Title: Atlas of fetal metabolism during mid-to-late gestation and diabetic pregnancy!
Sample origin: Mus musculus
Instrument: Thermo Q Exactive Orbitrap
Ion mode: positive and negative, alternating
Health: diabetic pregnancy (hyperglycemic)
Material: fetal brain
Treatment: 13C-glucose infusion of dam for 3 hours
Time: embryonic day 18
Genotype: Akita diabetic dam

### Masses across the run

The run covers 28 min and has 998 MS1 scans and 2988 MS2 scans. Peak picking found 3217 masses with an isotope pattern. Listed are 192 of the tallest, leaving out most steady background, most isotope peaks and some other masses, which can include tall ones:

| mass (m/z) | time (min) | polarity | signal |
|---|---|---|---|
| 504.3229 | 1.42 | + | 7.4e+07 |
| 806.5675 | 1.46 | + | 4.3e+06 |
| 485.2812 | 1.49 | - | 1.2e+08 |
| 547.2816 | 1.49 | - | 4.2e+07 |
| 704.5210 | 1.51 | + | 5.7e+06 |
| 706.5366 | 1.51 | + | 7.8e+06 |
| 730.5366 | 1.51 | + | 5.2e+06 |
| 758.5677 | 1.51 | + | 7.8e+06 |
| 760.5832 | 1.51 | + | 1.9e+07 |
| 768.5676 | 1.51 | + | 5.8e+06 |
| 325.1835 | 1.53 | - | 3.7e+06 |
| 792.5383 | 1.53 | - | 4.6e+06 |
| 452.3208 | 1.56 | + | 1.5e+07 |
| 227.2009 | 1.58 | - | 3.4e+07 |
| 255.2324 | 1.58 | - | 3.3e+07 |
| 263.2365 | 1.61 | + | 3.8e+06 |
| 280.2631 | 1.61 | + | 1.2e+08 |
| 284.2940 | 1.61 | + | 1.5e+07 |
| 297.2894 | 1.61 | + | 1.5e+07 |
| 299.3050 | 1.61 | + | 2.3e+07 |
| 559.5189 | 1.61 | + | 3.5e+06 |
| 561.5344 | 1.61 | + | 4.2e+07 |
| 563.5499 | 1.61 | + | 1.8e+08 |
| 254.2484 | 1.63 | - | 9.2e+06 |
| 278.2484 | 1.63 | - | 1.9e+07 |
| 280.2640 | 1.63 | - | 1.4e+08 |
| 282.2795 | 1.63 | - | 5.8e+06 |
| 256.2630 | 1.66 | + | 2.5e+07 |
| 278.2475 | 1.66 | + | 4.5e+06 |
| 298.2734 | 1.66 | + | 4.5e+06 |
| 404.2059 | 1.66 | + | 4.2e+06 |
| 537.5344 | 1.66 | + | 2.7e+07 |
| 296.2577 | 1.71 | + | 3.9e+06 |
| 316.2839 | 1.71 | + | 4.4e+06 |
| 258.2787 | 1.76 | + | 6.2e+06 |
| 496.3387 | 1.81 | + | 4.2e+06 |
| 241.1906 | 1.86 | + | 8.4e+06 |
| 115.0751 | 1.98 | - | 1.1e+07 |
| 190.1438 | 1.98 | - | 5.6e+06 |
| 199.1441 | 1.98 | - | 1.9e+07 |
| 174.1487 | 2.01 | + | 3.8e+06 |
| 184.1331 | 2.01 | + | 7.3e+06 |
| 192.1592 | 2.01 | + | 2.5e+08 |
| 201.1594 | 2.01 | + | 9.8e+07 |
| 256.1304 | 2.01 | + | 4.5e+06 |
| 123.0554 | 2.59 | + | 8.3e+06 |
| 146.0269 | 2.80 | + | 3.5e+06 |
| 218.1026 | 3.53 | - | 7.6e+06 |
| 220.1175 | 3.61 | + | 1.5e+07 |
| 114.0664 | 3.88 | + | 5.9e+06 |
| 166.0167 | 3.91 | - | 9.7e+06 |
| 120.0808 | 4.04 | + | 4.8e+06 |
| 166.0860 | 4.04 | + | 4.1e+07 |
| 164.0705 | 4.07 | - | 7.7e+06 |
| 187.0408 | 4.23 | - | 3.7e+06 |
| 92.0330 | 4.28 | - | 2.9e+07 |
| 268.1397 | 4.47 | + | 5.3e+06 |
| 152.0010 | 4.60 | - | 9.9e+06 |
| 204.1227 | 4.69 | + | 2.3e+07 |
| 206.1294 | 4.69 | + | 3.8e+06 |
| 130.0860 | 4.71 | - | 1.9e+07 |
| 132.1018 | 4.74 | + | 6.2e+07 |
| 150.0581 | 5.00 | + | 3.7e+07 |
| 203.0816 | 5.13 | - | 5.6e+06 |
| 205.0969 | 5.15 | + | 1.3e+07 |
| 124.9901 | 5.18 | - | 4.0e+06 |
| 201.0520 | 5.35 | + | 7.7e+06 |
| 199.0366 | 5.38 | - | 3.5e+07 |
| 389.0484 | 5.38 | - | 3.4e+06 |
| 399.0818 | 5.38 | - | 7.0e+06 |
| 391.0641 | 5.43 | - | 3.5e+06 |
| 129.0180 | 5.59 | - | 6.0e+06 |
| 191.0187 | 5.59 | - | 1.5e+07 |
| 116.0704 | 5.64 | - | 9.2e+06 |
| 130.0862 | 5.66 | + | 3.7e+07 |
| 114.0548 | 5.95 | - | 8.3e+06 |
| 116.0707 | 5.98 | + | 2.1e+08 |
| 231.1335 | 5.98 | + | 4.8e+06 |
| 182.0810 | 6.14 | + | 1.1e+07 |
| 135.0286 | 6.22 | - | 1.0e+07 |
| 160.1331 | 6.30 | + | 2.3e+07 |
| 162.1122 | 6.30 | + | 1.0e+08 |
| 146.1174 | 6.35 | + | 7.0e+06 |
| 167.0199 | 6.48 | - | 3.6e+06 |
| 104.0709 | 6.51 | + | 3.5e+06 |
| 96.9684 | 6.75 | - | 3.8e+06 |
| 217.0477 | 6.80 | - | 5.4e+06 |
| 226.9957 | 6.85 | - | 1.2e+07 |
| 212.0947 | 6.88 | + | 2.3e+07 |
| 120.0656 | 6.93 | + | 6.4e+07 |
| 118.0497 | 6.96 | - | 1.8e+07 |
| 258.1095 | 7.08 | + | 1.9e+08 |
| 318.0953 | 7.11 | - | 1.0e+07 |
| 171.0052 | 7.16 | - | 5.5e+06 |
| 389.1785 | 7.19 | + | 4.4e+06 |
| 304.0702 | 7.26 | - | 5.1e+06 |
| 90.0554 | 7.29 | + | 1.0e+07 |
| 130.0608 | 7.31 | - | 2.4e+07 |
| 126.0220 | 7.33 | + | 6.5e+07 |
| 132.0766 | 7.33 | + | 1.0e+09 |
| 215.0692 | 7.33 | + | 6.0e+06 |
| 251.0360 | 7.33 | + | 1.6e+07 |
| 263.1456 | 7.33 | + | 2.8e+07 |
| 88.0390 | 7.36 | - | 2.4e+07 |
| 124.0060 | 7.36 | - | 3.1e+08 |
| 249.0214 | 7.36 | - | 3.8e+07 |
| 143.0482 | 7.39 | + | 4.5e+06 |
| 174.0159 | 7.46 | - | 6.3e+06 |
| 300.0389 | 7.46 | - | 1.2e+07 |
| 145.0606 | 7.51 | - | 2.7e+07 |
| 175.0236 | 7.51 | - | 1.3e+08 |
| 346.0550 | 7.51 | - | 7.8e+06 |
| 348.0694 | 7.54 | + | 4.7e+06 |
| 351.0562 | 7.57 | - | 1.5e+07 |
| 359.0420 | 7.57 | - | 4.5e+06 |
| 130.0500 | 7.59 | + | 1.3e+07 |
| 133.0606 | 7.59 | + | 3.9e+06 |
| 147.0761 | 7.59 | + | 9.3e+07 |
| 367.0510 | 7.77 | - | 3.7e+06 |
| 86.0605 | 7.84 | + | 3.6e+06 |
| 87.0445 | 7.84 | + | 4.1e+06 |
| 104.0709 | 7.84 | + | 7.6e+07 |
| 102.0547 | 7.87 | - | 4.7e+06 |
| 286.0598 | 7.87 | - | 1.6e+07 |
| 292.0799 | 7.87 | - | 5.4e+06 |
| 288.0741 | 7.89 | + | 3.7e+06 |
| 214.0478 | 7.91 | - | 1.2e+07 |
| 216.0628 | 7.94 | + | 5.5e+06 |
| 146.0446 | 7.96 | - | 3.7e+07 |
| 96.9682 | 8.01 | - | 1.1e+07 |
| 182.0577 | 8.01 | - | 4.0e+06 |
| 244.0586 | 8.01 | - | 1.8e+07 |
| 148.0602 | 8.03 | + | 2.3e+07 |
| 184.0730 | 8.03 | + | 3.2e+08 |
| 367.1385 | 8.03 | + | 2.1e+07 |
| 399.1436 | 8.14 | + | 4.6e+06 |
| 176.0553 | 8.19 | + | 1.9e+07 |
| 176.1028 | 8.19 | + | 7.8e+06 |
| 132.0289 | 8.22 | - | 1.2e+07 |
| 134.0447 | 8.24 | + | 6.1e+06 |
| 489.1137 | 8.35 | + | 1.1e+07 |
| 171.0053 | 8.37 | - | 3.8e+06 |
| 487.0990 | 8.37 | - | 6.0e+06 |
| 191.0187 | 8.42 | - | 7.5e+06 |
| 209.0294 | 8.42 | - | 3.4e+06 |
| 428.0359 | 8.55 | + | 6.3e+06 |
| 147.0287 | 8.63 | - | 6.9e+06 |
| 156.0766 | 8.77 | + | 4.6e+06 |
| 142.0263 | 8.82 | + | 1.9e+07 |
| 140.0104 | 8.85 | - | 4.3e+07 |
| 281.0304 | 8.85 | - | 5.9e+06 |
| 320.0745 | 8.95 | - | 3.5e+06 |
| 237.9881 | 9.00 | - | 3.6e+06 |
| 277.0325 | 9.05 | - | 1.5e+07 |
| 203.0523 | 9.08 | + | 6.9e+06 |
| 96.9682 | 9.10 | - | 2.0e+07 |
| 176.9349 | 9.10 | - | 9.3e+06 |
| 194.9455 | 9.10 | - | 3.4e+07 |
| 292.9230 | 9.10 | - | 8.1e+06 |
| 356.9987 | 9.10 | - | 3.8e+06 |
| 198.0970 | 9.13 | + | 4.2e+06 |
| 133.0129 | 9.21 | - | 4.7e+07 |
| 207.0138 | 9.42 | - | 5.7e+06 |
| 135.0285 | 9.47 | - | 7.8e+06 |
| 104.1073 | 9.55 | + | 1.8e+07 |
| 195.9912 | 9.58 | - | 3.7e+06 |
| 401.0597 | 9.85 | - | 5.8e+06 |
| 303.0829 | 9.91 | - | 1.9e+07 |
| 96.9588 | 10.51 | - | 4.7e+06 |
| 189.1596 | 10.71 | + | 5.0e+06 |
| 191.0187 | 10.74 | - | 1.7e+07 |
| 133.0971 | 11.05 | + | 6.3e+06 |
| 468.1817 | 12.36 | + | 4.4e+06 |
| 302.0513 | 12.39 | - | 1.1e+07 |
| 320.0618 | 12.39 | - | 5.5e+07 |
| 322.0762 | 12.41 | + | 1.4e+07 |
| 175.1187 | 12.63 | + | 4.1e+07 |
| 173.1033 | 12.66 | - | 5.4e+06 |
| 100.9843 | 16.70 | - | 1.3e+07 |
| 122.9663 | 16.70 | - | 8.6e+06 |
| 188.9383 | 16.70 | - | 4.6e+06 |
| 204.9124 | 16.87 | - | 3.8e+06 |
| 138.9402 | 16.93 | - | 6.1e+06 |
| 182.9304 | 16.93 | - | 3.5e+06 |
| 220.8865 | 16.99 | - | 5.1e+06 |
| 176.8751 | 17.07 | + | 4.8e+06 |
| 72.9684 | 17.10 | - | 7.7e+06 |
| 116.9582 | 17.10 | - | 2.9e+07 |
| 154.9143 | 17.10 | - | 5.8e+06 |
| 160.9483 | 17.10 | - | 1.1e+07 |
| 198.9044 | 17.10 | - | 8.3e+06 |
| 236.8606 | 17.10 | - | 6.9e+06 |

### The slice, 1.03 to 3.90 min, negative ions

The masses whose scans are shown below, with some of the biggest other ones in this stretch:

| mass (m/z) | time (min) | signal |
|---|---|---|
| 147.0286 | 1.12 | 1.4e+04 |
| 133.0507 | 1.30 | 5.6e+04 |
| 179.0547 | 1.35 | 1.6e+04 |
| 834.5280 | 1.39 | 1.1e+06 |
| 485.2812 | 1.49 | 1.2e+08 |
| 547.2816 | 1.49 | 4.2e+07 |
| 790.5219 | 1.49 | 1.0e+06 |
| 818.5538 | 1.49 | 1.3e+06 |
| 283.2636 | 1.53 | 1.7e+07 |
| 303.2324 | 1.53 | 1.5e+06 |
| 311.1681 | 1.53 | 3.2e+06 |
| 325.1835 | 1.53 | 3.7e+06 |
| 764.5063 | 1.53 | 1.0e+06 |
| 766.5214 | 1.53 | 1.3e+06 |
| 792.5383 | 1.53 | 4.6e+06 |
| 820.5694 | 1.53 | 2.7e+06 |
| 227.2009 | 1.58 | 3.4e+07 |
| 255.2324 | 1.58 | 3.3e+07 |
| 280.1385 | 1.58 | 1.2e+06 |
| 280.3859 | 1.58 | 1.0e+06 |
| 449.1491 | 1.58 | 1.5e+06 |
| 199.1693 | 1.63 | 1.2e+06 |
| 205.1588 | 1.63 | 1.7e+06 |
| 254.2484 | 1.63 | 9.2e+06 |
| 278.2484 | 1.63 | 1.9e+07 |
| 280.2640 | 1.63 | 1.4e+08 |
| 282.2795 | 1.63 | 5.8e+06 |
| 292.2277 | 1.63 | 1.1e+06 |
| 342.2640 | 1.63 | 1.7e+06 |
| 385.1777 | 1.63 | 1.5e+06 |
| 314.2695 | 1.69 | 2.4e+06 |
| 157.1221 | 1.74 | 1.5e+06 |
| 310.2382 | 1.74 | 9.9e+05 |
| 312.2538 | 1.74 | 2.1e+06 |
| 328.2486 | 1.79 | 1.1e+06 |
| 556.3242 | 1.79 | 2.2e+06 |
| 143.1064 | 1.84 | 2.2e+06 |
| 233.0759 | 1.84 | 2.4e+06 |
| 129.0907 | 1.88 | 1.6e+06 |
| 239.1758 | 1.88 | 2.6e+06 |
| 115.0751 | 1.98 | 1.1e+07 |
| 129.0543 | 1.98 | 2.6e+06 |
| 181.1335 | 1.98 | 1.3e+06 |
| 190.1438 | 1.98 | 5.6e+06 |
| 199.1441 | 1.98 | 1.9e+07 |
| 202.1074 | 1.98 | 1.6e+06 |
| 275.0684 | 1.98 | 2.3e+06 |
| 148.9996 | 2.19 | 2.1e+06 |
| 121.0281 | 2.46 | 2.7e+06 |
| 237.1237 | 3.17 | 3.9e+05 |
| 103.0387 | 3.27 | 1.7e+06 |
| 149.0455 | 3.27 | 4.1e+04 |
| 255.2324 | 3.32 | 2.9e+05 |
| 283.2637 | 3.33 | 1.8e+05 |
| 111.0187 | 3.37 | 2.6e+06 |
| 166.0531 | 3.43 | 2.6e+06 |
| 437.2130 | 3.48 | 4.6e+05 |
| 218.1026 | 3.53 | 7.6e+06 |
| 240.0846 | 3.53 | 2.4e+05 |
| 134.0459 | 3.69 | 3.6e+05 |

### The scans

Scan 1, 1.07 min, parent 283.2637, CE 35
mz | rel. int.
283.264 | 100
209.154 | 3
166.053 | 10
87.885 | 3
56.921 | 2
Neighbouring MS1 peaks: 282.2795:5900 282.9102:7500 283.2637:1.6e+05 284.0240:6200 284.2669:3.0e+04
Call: Composition C18H35O2-; not identified further.

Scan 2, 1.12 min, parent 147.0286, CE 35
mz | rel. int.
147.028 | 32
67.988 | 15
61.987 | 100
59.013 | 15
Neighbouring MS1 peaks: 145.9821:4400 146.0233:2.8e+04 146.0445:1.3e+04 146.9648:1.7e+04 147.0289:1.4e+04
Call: Likely inorganic or metal-containing ion. This scan alone may not settle the call. The spectrum may be mixed.

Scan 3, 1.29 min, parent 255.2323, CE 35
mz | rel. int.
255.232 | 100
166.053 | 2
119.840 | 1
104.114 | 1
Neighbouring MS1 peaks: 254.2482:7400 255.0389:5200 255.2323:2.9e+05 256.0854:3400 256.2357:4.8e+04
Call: Composition C16H31O2-; not identified further.

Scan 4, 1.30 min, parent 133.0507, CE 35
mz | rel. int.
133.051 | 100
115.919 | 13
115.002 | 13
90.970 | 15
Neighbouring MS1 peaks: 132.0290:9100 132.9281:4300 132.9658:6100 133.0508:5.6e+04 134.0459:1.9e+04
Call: Composition C5H9O4-; not identified further. This scan alone may not settle the call.

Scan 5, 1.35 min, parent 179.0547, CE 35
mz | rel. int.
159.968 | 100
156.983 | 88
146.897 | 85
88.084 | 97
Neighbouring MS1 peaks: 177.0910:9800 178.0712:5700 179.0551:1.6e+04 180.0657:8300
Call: Tentative composition C6H11O6-. Another ion of the same compound would help confirm this. Some main peaks are unassigned, so the spectrum may be mixed.

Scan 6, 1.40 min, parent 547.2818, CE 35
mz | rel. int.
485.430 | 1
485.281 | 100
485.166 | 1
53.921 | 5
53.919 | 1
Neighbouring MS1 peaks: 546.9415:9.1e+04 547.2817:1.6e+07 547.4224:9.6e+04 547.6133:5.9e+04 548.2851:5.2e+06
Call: Tentative formulas, best first: C30H44O7P-, score 0.59. The first would be C30H45O7P as [M-H]-. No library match.

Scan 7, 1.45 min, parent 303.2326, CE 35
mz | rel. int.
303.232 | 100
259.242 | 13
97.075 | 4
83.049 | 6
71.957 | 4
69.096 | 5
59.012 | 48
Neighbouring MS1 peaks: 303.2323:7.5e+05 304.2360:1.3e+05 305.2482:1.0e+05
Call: Composition C20H31O2-; not identified further.

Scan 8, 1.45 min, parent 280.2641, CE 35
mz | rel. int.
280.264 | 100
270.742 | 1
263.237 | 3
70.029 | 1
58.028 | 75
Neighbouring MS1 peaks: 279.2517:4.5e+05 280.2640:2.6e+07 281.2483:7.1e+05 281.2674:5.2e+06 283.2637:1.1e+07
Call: Composition C18H34NO-; not identified further.

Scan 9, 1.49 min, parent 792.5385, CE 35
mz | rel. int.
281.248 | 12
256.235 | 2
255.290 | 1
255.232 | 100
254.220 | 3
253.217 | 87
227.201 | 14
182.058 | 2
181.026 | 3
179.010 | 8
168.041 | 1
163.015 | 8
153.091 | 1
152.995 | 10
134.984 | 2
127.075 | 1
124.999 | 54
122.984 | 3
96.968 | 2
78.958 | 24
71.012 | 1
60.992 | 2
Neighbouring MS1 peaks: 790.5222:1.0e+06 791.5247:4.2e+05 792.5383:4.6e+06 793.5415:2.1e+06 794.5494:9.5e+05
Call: Tentatively CCCCCCCCCCCCCCCC(=O)OCC(COP(=O)(O)OCCNC(=O)OCCOC)OC(=O)CCCCCCCCCCCCCCC or a related isomer (C41H80NO11P, [M-H]-).
Assigned peaks: m/z 227.201 C14H27O2-; m/z 253.217 C16H29O2-; m/z 255.232 C16H31O2-; m/z 281.248 C18H33O2-

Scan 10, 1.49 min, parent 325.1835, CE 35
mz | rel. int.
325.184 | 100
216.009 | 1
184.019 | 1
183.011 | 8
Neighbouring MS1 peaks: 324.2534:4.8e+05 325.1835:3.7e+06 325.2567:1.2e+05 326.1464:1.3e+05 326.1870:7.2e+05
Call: Composition C18H29O3S-; not identified further. This scan alone may not settle the call.

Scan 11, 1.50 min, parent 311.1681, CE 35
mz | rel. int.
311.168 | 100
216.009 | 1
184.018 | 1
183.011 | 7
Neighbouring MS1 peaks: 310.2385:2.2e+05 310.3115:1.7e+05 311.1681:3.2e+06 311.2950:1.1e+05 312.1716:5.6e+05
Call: Composition C17H27O3S-; not identified further. This scan alone may not settle the call.

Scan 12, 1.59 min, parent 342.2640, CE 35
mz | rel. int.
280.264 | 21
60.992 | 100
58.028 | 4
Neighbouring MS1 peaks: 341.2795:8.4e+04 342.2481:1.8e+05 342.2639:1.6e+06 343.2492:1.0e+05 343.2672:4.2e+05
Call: Composition C19H36NO4-; not identified further. Another ion of the same compound would help confirm this.

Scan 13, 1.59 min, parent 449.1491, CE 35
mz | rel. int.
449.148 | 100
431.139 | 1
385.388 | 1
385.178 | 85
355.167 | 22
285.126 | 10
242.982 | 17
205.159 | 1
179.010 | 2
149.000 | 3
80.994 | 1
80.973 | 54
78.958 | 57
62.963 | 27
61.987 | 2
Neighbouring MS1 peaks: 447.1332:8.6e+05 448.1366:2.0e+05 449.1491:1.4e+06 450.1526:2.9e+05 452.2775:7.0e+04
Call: Likely formula C19H32O8P2 ([M-H]-, ion C19H31O8P2-).

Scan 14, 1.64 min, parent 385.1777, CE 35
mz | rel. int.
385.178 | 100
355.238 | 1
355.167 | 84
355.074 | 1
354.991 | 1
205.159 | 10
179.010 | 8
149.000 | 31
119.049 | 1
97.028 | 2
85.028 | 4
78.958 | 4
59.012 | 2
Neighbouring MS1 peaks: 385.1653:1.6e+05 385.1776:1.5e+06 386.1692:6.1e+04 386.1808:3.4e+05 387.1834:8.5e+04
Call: Likely metal adduct ion.

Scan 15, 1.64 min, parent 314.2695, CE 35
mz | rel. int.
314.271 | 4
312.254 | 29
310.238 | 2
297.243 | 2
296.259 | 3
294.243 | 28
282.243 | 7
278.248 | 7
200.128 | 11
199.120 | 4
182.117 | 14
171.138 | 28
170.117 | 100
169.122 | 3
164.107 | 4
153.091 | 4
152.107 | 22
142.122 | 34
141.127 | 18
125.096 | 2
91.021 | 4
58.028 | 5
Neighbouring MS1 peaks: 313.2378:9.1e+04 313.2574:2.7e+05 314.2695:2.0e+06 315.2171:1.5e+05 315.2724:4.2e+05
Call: Composition C18H36NO3-; not identified further.

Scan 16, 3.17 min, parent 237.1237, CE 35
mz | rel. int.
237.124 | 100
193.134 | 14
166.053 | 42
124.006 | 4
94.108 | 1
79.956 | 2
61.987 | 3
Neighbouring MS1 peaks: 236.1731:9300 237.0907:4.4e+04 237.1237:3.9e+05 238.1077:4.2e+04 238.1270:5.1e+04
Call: Tentative composition C12H17N2O3-. This scan alone may not settle the call.

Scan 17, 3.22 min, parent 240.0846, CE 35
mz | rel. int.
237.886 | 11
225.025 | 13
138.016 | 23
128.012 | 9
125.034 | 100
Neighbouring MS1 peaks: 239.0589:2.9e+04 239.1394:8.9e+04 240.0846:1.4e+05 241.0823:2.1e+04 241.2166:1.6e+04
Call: Composition C9H15NNaO5-; not identified further. Another ion of the same compound would help confirm this.

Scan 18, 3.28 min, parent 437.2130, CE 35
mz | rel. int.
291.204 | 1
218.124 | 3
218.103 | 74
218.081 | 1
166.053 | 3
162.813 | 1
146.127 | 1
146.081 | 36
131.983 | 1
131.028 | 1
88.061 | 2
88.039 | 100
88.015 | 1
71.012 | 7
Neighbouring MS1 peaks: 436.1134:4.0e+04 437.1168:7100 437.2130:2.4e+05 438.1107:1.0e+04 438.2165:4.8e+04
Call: Composition C18H33N2O10-; not identified further.

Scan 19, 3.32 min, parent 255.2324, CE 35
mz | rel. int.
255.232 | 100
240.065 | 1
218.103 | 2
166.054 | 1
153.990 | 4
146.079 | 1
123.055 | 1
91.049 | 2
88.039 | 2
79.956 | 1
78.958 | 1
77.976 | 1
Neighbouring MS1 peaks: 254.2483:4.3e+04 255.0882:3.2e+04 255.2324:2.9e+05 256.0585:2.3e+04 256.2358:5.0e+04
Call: Composition C16H31O2-; not identified further.

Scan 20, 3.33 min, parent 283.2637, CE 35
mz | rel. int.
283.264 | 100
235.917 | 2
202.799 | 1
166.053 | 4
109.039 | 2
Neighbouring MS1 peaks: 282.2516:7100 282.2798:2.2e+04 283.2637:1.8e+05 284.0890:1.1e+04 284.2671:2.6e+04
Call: Composition C18H35O2-; not identified further.

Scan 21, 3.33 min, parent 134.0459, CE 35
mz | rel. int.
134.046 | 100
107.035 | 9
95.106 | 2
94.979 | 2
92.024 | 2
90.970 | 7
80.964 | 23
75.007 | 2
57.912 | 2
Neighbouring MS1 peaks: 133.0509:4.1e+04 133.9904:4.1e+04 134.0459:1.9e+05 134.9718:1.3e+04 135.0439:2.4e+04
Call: Precursor loses HCN to 107.035. Small ions: 107.035 C3H7O4-. Formula: undetermined. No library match.

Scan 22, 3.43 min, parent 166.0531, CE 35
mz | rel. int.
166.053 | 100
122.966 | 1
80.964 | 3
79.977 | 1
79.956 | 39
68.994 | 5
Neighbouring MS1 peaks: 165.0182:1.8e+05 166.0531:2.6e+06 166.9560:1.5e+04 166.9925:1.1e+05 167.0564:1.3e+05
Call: Likely inorganic or metal-containing ion. This scan alone may not settle the call.

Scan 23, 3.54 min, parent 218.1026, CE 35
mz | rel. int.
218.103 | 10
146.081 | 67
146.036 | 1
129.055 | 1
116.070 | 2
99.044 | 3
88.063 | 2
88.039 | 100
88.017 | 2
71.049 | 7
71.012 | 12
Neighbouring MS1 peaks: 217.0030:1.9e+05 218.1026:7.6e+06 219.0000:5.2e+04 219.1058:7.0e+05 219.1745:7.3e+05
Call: pantothenic acid, CC(C)(CO)C(O)C(=O)NCCC(=O)O; C9H17NO5, [M-H]-. No standard was run.

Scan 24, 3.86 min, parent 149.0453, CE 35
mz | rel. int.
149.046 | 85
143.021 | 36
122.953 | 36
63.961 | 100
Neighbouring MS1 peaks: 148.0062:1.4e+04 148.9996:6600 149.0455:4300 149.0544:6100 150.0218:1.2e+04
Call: Composition C5H9O5-; not identified further. Some main peaks are unassigned, so the spectrum may be mixed. The spectrum may be mixed.

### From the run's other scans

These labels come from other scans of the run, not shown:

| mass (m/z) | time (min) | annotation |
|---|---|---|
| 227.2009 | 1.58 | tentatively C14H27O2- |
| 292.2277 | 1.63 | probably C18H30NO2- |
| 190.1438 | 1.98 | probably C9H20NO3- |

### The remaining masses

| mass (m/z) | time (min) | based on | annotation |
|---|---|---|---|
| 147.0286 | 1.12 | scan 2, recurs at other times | probably an inorganic or metal-containing ion (perhaps background, or a peak's tail) |
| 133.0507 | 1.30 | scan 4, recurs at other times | probably C5H9O4- (perhaps background, or a peak's tail) |
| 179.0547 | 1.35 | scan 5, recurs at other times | tentatively C6H11O6- (the spectrum may be mixed) (perhaps background, or a peak's tail) |
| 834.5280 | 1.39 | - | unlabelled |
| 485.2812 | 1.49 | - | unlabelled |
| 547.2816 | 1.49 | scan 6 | unlabelled |
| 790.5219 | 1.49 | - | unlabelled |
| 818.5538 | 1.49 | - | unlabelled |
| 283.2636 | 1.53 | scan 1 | probably C18H35O2- |
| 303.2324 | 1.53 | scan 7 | probably C20H31O2- |
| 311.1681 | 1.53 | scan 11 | probably C17H27O3S- |
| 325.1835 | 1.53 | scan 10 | probably C18H29O3S- |
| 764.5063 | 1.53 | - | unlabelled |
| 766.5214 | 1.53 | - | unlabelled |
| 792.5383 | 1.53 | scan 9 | tentatively CCCCCCCCCCCCCCCC(=O)OCC(COP(=O)(O)OCCNC(=O)OCCOC)OC(=O)CCCCCCCCCCCCCCC or an isomer, C41H80NO11P [M-H]- |
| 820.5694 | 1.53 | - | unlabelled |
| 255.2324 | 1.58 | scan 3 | probably C16H31O2- |
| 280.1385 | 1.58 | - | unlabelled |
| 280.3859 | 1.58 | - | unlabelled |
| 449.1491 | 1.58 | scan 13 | probably C19H32O8P2 [M-H]- |
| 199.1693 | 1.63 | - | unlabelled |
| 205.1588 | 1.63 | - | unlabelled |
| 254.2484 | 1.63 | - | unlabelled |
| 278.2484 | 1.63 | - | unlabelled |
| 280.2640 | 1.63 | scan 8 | probably C18H34NO- |
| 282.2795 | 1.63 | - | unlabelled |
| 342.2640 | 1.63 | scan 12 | probably C19H36NO4- |
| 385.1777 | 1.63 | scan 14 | probably a metal adduct ion |
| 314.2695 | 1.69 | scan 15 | probably C18H36NO3- |
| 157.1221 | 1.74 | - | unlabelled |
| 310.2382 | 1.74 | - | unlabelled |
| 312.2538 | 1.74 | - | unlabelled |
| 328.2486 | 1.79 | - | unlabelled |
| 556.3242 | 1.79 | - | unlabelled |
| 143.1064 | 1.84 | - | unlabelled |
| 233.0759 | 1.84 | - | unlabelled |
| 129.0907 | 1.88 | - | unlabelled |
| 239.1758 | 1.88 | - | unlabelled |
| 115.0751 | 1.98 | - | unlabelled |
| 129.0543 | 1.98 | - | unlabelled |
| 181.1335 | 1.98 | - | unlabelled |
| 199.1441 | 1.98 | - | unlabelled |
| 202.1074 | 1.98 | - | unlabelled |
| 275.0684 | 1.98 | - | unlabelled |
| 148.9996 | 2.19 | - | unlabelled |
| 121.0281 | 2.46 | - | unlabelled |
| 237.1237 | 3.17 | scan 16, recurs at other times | tentatively C12H17N2O3- (perhaps background, or a peak's tail) |
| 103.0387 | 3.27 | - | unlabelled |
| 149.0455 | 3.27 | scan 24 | probably C5H9O5- (the spectrum may be mixed) |
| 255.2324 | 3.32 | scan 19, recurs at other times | probably C16H31O2- (perhaps background, or a peak's tail) |
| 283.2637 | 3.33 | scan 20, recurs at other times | probably C18H35O2- (perhaps background, or a peak's tail) |
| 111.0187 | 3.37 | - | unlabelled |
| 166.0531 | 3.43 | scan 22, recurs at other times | probably an inorganic or metal-containing ion (perhaps background, or a peak's tail) |
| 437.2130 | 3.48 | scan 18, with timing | probably [2M-H]- of the molecule that gives 218.1026 (likely pantothenic acid) |
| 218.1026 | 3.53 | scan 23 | likely pantothenic acid, C9H17NO5 [M-H]- |
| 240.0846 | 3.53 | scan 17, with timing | probably [M+Na-2H]- of the molecule that gives 218.1026 (likely pantothenic acid) |
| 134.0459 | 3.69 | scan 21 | unlabelled |

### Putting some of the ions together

- At 3.53 min, 3 masses probably come from one molecule, likely pantothenic acid (C9H17NO5): 218.1026 [M-H]-, 240.0846 [M+Na-2H]- and 437.2130 [2M-H]-.